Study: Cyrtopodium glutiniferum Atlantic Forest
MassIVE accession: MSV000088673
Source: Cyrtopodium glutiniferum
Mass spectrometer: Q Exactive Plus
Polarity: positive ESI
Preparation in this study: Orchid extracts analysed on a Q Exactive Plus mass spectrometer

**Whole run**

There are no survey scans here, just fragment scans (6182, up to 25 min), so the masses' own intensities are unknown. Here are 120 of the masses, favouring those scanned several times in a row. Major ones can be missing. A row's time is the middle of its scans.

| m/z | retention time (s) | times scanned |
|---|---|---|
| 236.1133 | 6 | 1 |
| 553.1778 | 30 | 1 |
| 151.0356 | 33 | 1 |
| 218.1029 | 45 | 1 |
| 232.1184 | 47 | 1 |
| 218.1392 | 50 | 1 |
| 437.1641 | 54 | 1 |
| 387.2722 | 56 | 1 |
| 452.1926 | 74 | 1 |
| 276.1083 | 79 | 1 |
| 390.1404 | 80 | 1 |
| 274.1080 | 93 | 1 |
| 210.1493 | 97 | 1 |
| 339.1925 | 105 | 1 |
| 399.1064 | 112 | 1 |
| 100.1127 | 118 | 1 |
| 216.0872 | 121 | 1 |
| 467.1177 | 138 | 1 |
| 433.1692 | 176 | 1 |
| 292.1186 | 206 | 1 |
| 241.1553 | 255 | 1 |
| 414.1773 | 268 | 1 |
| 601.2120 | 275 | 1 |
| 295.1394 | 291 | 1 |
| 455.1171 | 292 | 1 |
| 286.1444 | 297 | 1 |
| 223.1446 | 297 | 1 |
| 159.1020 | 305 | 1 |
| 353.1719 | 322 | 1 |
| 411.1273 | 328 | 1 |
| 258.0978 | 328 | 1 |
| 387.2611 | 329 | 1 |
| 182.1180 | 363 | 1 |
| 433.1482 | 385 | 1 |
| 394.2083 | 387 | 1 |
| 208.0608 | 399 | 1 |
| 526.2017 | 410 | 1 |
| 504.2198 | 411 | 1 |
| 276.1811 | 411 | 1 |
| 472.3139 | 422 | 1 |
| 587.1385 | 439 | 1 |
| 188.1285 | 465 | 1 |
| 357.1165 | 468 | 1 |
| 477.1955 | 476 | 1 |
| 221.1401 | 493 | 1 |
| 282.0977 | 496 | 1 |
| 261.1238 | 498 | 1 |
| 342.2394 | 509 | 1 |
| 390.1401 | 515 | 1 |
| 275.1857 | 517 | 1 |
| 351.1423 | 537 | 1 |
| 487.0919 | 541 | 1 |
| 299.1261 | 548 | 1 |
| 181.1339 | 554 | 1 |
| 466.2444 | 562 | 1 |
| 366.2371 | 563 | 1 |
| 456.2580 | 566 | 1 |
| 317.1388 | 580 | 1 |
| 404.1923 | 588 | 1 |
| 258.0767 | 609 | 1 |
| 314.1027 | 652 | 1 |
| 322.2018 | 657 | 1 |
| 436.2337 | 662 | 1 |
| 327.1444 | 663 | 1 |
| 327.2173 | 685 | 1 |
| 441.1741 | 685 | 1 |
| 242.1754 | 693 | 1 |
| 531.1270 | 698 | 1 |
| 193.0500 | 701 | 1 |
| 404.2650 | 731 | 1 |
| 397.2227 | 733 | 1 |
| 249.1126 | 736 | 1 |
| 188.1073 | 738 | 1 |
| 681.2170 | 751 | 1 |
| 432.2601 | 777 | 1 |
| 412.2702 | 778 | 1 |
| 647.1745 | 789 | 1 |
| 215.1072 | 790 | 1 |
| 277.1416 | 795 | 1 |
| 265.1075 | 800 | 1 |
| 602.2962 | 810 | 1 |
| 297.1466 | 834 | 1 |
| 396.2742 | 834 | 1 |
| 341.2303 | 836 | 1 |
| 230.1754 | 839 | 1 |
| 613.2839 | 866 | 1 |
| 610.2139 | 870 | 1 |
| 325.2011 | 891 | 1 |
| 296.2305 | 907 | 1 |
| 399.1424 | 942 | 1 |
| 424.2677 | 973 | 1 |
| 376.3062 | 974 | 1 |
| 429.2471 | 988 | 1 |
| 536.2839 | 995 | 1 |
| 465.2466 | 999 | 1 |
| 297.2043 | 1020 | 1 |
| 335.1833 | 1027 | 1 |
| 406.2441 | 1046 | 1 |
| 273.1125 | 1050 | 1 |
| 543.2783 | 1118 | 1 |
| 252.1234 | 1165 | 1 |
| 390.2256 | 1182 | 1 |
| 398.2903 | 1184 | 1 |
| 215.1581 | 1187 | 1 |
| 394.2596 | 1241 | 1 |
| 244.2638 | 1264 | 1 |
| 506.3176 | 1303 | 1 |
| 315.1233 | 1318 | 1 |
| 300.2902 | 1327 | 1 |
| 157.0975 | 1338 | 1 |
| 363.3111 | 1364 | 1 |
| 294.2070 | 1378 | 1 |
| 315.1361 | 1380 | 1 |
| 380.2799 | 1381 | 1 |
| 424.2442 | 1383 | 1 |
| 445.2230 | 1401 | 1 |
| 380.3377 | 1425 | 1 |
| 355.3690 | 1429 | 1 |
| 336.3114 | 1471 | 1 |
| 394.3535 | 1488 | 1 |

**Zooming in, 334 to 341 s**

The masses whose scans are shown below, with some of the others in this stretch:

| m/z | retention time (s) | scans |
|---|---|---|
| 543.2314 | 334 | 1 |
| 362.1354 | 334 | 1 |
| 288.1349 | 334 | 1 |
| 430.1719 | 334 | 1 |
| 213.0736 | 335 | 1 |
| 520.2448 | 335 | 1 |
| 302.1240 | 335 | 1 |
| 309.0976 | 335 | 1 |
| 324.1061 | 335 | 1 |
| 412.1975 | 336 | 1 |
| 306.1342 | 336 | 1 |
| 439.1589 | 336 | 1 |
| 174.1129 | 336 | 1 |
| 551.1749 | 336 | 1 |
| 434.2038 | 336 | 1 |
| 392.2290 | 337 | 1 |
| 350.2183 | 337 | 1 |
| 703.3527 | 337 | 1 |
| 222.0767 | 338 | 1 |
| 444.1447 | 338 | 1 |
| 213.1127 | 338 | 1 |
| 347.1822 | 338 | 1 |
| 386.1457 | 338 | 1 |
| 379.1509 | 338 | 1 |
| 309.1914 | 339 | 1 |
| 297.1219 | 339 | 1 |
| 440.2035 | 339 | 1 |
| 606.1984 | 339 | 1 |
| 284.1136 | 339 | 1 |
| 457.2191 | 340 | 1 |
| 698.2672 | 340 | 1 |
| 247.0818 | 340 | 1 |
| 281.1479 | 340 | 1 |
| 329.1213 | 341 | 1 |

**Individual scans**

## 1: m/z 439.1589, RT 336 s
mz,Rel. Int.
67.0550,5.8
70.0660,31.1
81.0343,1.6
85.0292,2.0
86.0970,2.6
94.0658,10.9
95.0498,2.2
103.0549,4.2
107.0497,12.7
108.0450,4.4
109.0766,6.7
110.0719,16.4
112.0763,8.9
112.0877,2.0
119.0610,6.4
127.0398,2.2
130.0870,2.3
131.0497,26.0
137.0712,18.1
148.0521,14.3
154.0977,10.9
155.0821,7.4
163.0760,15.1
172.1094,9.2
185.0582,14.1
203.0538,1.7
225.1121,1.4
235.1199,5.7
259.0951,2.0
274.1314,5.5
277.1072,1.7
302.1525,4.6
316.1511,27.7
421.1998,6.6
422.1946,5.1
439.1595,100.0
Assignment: Fragments with one fitting formula: 172.1094 C7H14N3O2+, 155.0821 C7H11N2O2+, 137.0712 C7H9N2O+, 130.0870 C6H12NO2+, 127.0398 C6H7O3+, 119.0610 C7H7N2+, 112.0877 C5H10N3+, 112.0763 C6H10NO+, 110.0719 C5H8N3+, 109.0766 C6H9N2+, 108.0450 C6H6NO+, 107.0497 C7H7O+, 103.0549 C8H7+, 95.0498 C6H7O+, 94.0658 C6H8N+, 86.0970 C5H12N+, 85.0292 C4H5O2+, 81.0343 C5H5O+, 70.0660 C4H8N+, 67.0550 C5H7+. Often a marker: 110.0719 (histidine immonium), 70.0660 (proline immonium); isomers are possible. No formula scored well. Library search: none.

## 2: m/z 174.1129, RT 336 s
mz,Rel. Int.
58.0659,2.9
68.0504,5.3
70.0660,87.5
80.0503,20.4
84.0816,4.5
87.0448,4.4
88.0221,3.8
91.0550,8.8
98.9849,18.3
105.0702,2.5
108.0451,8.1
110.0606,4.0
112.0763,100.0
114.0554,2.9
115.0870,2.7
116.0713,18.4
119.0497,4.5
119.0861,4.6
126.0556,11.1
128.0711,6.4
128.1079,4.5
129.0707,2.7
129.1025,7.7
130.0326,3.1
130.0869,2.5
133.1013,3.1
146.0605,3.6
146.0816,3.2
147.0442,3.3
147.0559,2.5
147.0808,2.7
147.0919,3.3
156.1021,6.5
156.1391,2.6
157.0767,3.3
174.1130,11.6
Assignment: Tentatively CC(=O)CC(C)NC(C)C(=O)O or a related isomer (C8H15NO3, [M+H]+).
Fragment ions: 68.0504 C4H6N+ | 70.0660 C4H8N+ | 80.0503 C5H6N+ | 84.0816 C5H10N+ loss of C3H6O3 | 87.0448 C4H7O2+ loss of C4H9NO | 91.0550 C7H7+ | 108.0451 C6H6NO+ | 112.0763 C6H10NO+ loss of C2H6O2 | 116.0713 C5H10NO2+ loss of C3H6O | 126.0556 C6H8NO2+ | 128.0711 C6H10NO2+ loss of C2H6O | 128.1079 C7H14NO+ loss of CH2O2 | 156.1021 C8H14NO2+ loss of H2O | 174.1130 precursor
Structure candidates for C8H15NO3 [M+H]+, most likely first: CC(=O)CC(C)NC(C)C(=O)O: 30% | 1-(1-hydroxypropyl)pyrrolidine-2-carboxylic acid, CCC(O)N1CCCC1C(=O)O: 5% | none of these: 65%

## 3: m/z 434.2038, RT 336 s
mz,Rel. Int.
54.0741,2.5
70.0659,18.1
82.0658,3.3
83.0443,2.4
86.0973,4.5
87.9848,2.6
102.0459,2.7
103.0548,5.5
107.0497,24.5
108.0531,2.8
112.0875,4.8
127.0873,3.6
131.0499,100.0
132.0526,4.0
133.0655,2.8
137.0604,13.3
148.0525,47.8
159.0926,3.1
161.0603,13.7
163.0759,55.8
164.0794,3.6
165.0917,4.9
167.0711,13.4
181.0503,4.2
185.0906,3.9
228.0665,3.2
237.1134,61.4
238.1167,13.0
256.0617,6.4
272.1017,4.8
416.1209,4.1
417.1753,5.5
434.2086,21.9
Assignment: Fragments with one fitting formula: 137.0604 C8H9O2+, 107.0497 C7H7O+, 103.0548 C8H7+, 70.0659 C4H8N+. Often a marker: 70.0659 (proline immonium); isomers are possible. No formula scored well. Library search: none.

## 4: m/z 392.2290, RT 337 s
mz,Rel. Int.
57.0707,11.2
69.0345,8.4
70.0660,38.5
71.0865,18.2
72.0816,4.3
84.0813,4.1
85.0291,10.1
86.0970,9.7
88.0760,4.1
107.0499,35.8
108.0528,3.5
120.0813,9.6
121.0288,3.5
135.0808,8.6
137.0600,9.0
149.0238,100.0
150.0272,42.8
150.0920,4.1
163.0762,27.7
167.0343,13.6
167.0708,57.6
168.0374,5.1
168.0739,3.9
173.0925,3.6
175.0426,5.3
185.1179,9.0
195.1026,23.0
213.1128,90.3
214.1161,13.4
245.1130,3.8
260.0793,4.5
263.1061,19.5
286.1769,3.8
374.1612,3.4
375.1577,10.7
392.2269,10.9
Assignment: Tentative composition C18H34NO8+. This spectrum alone may not be enough to confirm it.
Fragment ions: 57.0707 C4H9+ | 69.0345 C4H5O+ | 71.0865 C5H11+ | 85.0291 C4H5O2+ | 107.0499 C7H7O+ | 135.0808 C9H11O+ | 137.0600 C8H9O2+ | 149.0238 C8H5O3+ | 150.0920 C9H12NO+ | 163.0762 C10H11O2+ | 167.0343 C8H7O4+ | 167.0708 C9H11O3+ | 185.1179 C10H17O3+ | 195.1026 C11H15O3+ | 213.1128 C11H17O4+ | 392.2269 precursor

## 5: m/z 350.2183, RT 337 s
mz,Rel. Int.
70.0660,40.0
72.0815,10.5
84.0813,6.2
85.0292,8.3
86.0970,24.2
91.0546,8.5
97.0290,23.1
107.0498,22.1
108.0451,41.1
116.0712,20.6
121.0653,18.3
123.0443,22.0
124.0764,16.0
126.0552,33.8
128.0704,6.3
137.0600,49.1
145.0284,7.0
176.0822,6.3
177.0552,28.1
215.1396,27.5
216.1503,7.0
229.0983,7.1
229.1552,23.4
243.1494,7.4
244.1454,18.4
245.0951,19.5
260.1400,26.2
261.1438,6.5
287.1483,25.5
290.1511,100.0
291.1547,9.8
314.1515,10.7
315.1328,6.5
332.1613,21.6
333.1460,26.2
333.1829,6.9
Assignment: Tentative composition C16H32NO7+. Another ion of the same compound would help confirm this.
Fragment ions: 70.0660 C4H8N+ | 72.0815 C4H10N+ | 84.0813 C5H10N+ | 85.0292 C4H5O2+ | 86.0970 C5H12N+ | 91.0546 C7H7+ | 97.0290 C5H5O2+ | 107.0498 C7H7O+ | 108.0451 C6H6NO+ | 116.0712 C5H10NO2+ | 121.0653 C8H9O+ | 123.0443 C7H7O2+ | 124.0764 C7H10NO+ | 126.0552 C6H8NO2+ | 128.0704 C6H10NO2+ | 137.0600 C8H9O2+ | 145.0284 C9H5O2+ | 177.0552 C10H9O3+

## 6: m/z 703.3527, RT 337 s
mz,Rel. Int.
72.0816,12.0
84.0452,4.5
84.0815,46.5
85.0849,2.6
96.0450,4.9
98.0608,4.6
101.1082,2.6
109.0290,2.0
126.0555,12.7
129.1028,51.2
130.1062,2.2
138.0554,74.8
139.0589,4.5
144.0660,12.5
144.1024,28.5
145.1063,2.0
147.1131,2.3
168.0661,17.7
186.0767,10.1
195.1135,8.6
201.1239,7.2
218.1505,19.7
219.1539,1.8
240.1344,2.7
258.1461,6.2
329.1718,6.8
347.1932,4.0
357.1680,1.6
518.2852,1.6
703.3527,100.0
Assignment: Tentative composition C30H51N6O13+.
Fragment ions: 72.0816 C4H10N+ | 84.0452 C4H6NO+ | 84.0815 C5H10N+ | 96.0450 C5H6NO+ | 98.0608 C5H8NO+ | 126.0555 C6H8NO2+ | 129.1028 C6H13N2O+ | 138.0554 C7H8NO2+ | 144.0660 C6H10NO3+ | 144.1024 C7H14NO2+ | 168.0661 C8H10NO3+ | 186.0767 C8H12NO4+ | 195.1135 C10H15N2O2+ | 201.1239 C9H17N2O3+ | 218.1505 C9H20N3O3+ | 258.1461 C11H20N3O4+ | 329.1718 C15H25N2O6+ | 703.3527 precursor

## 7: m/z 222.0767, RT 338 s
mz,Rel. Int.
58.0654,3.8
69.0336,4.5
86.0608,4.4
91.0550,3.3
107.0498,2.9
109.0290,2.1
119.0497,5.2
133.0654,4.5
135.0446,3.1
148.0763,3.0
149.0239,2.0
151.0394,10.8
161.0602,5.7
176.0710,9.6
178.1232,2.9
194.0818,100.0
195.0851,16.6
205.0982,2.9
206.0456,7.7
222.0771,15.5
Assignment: C11H12NO4+; most likely C11H11NO4 as [M+H]+. No structure assigned.
Fragment ions: 69.0336 C4H5O+ | 86.0608 C4H8NO+ | 119.0497 C8H7O+ | 133.0654 C9H9O+ loss of C2H3NO3 | 151.0394 C8H7O3+ loss of C3H5NO | 161.0602 C10H9O2+ loss of CH3NO2 | 176.0710 C10H10NO2+ loss of CH2O2 | 194.0818 C10H12NO3+ loss of CO | 206.0456 C10H8NO4+ loss of CH4 | 222.0771 precursor

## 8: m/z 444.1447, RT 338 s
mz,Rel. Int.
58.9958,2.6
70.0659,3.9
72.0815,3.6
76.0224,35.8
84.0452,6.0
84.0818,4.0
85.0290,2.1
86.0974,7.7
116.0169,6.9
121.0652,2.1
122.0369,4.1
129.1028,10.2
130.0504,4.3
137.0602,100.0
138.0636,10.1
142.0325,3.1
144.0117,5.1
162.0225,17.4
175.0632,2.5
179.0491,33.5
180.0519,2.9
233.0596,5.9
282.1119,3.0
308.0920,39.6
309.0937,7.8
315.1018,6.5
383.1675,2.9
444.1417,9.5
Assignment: C18H25N3O8S, [M+H]+: COc1cc(CNC(CCC(=O)NC(CS)C(=O)NCC(=O)O)C(=O)O)ccc1O or an isomer (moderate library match).
Fragment ions: 58.9958 C2H3S+ | 76.0224 C2H6NS+ | 84.0452 C4H6NO+ | 116.0169 C4H6NOS+ | 130.0504 C5H8NO3+ | 137.0602 C8H9O2+ | 142.0325 C6H8NOS+ | 144.0117 C5H6NO2S+ | 162.0225 C5H8NO3S+ | 308.0920 C10H18N3O6S+ | 444.1417 precursor

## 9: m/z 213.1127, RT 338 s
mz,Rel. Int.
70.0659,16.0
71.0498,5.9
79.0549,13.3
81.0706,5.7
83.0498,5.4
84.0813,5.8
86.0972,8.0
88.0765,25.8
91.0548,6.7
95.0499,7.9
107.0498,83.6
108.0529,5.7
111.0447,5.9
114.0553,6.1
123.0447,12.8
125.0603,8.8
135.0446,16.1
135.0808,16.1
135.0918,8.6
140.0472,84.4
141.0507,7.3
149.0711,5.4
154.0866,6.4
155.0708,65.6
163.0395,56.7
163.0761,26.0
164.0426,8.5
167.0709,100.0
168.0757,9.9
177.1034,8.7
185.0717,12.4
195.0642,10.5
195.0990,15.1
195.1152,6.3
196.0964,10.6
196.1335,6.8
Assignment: Precursor ion composition C11H17O4+; no structure assigned.
Fragment ions: 71.0498 C4H7O+ | 79.0549 C6H7+ | 81.0706 C6H9+ | 83.0498 C5H7O+ | 91.0548 C7H7+ | 95.0499 C6H7O+ | 107.0498 C7H7O+ | 111.0447 C6H7O2+ | 123.0447 C7H7O2+ loss of C4H10O2 | 125.0603 C7H9O2+ loss of C4H8O2 | 135.0446 C8H7O2+ | 135.0808 C9H11O+ loss of C2H6O3 | 140.0472 C7H8O3+• | 155.0708 C8H11O3+ loss of C3H6O | 163.0761 C10H11O2+ | 167.0709 C9H11O3+ loss of C2H6O

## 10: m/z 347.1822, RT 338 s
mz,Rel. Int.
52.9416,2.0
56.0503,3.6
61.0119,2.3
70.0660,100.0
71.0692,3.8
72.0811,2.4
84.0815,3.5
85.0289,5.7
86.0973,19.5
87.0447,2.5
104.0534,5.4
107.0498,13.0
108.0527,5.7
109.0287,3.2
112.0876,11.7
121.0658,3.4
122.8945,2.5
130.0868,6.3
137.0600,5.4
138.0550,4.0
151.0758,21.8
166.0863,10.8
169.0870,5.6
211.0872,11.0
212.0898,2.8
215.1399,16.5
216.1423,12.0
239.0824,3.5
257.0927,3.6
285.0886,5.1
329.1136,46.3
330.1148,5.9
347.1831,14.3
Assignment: Losses from the precursor: C5H8O4 to 215.1399. Fragments with one fitting formula: 169.0870 C9H13O3+, 130.0868 C6H12NO2+, 112.0876 C5H10N3+, 107.0498 C7H7O+, 86.0973 C5H12N+, 85.0289 C4H5O2+, 70.0660 C4H8N+. Often a marker: 86.0973 (leucine or isoleucine immonium), 70.0660 (proline immonium); isomers are possible. No formula scored well. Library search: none.

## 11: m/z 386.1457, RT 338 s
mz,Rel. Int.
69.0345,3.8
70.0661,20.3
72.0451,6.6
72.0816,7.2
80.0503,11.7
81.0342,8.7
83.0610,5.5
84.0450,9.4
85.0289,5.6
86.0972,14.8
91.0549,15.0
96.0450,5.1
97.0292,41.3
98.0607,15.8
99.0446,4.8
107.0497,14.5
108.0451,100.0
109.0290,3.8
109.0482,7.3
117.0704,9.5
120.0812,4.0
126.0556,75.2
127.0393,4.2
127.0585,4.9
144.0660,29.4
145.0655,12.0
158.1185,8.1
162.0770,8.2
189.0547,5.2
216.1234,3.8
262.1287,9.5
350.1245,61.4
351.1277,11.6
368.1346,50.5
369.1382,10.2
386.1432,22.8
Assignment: C17H24NO9+; most likely C17H23NO9 as [M+H]+. No structure assigned.
Fragment ions: 70.0661 C4H8N+ | 72.0451 C3H6NO+ | 72.0816 C4H10N+ | 80.0503 C5H6N+ | 81.0342 C5H5O+ | 84.0450 C4H6NO+ | 85.0289 C4H5O2+ | 86.0972 C5H12N+ | 91.0549 C7H7+ | 96.0450 C5H6NO+ | 97.0292 C5H5O2+ | 98.0607 C5H8NO+ | 99.0446 C5H7O2+ | 107.0497 C7H7O+ | 108.0451 C6H6NO+ | 117.0704 C9H9+ | 120.0812 C8H10N+ | 126.0556 C6H8NO2+ | 127.0393 C6H7O3+ | 144.0660 C6H10NO3+ | 145.0655 C10H9O+ | 158.1185 C8H16NO2+ | 162.0770 C6H12NO4+ | 189.0547 C11H9O3+ | 350.1245 C17H20NO7+ loss of 2 H2O | 386.1432 precursor

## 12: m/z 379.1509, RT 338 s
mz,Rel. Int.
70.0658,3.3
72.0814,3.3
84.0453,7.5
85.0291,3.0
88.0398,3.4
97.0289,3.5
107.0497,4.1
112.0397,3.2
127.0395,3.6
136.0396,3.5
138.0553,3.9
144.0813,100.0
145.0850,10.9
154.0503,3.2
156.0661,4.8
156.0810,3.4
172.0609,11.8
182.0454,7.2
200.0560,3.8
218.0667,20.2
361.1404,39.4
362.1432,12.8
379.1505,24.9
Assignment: C18H23N2O7+; most likely C18H22N2O7 as [M+H]+. No structure assigned.
Fragment ions: 84.0453 C4H6NO+ | 107.0497 C7H7O+ | 144.0813 C10H10N+ | 156.0661 C7H10NO3+ | 172.0609 C7H10NO4+ | 182.0454 C8H8NO4+ | 218.0667 C8H12NO6+ | 361.1404 C18H21N2O6+ loss of H2O | 379.1505 precursor
Structure candidates for C18H22N2O7 [M+H]+, most likely first: O=C(CN1Cc2[nH]c3ccccc3c2CC1C(=O)O)C(O)C(O)C(O)CO (in silico): 6% | O=C(O)C1Cc2c([nH]c3ccccc23)CN1CC1(O)OC(CO)C(O)C1O (in silico): 4% | none of these: 90%

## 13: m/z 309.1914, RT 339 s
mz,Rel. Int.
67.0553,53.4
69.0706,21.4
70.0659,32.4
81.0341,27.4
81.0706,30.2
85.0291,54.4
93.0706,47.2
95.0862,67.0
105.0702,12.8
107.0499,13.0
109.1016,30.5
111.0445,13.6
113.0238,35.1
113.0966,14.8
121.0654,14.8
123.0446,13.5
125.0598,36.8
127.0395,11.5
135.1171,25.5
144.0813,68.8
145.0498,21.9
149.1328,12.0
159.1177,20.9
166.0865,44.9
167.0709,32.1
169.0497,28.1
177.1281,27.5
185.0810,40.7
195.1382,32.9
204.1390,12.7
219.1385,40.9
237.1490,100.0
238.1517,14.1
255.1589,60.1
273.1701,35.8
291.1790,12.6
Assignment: Losses from the precursor: 2 H2O to 273.1701. Fragments with one fitting formula: 144.0813 C10H10N+, 113.0966 C7H13O+, 109.1016 C8H13+, 107.0499 C7H7O+, 105.0702 C8H9+, 95.0862 C7H11+, 93.0706 C7H9+, 85.0291 C4H5O2+, 81.0706 C6H9+, 81.0341 C5H5O+, 70.0659 C4H8N+, 69.0706 C5H9+. Often a marker: 70.0659 (proline immonium); isomers are possible. No formula scored well. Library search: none.

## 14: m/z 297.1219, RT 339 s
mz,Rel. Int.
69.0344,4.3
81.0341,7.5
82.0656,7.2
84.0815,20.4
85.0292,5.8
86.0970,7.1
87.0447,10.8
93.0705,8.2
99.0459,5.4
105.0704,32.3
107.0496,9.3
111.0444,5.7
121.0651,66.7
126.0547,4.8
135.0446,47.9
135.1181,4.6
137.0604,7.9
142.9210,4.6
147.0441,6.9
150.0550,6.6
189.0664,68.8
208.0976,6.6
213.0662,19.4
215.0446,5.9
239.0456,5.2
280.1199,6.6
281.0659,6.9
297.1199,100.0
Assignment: Fragments with one fitting formula: 137.0604 C8H9O2+, 121.0651 C8H9O+, 111.0444 C6H7O2+, 107.0496 C7H7O+, 105.0704 C8H9+, 93.0705 C7H9+, 87.0447 C4H7O2+, 86.0970 C5H12N+, 85.0292 C4H5O2+, 84.0815 C5H10N+, 82.0656 C5H8N+, 81.0341 C5H5O+. Often a marker: 84.0815 (lysine or pipecolate immonium); isomers are possible. No formula scored well. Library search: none.

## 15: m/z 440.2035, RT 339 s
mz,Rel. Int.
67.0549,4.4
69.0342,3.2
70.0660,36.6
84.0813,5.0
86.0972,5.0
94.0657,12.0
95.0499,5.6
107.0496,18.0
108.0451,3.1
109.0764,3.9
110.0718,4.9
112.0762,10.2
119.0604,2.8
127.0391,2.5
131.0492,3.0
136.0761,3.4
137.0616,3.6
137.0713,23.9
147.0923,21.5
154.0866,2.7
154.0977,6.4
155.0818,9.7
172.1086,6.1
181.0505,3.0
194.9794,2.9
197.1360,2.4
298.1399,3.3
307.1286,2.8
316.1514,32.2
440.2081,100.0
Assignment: Fragments with one fitting formula: 172.1086 C7H14N3O2+, 154.0866 C8H12NO2+, 147.0923 C9H11N2+, 137.0713 C7H9N2O+, 136.0761 C8H10NO+, 112.0762 C6H10NO+, 110.0718 C5H8N3+, 109.0764 C6H9N2+, 108.0451 C6H6NO+, 107.0496 C7H7O+, 95.0499 C6H7O+, 94.0657 C6H8N+, 86.0972 C5H12N+, 84.0813 C5H10N+, 70.0660 C4H8N+, 69.0342 C4H5O+, 67.0549 C5H7+. Often a marker: 70.0660 (proline immonium); isomers are possible. No formula scored well. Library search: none.

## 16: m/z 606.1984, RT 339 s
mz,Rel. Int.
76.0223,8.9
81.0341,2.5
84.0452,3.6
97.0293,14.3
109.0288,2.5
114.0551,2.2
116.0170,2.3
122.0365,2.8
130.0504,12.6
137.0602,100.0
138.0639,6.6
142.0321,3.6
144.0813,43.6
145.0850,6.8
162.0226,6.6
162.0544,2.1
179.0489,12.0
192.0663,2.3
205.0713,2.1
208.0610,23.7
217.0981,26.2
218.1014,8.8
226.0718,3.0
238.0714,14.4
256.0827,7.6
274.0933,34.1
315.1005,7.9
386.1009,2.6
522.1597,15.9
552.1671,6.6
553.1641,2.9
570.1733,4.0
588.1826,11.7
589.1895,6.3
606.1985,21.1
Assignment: Tentative composition C24H36N3O13S+.
Fragment ions: 76.0223 C2H6NS+ | 97.0293 C5H5O2+ | 130.0504 C5H8NO3+ | 137.0602 C8H9O2+ | 144.0813 C10H10N+ | 162.0226 C5H8NO3S+ | 179.0489 C5H11N2O3S+ | 208.0610 C10H10NO4+ | 217.0981 C12H13N2O2+ | 238.0714 C11H12NO5+ | 256.0827 C11H14NO6+ | 274.0933 C11H16NO7+ | 552.1671 C24H30N3O10S+ loss of 3 H2O | 606.1985 precursor

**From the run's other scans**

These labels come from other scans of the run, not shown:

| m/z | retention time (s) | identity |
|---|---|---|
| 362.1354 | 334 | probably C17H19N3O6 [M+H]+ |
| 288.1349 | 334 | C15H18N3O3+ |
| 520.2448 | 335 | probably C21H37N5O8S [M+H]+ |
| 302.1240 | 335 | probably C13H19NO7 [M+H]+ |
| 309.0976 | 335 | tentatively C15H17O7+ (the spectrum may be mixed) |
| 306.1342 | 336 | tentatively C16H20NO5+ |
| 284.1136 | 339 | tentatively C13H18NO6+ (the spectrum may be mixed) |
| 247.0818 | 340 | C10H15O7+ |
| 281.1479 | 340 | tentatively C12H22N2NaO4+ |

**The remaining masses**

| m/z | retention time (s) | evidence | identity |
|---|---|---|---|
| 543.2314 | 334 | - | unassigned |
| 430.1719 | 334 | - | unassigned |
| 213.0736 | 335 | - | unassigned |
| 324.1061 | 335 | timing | probably [M+Na]+ of the molecule that gives 302.1240 (C13H19NO7) |
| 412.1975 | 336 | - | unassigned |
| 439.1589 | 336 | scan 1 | unassigned |
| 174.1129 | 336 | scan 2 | tentatively CC(=O)CC(C)NC(C)C(=O)O or an isomer, C8H15NO3 [M+H]+ |
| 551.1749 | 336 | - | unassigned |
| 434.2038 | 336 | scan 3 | unassigned |
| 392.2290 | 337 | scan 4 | tentatively C18H34NO8+ |
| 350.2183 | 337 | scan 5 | tentatively C16H32NO7+ |
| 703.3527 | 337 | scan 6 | tentatively C30H51N6O13+ |
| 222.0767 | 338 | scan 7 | probably C11H11NO4 [M+H]+ |
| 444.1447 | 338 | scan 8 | tentatively COc1cc(CNC(CCC(=O)NC(CS)C(=O)NCC(=O)O)C(=O)O)ccc1O or an isomer, C18H25N3O8S [M+H]+ |
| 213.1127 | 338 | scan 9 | C11H17O4+ |
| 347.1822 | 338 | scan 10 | unassigned |
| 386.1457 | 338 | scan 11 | probably C17H23NO9 [M+H]+ |
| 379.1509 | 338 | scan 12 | probably C18H22N2O7 [M+H]+ |
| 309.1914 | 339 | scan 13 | unassigned |
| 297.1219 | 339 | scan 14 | unassigned |
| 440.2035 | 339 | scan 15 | unassigned |
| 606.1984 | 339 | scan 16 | tentatively C24H36N3O13S+ |
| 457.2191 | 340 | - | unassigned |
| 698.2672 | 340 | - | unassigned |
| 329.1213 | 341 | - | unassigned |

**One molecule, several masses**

- At 335 s, 2 masses probably come from one molecule, C13H19NO7: 302.1240 [M+H]+ and 324.1061 [M+Na]+.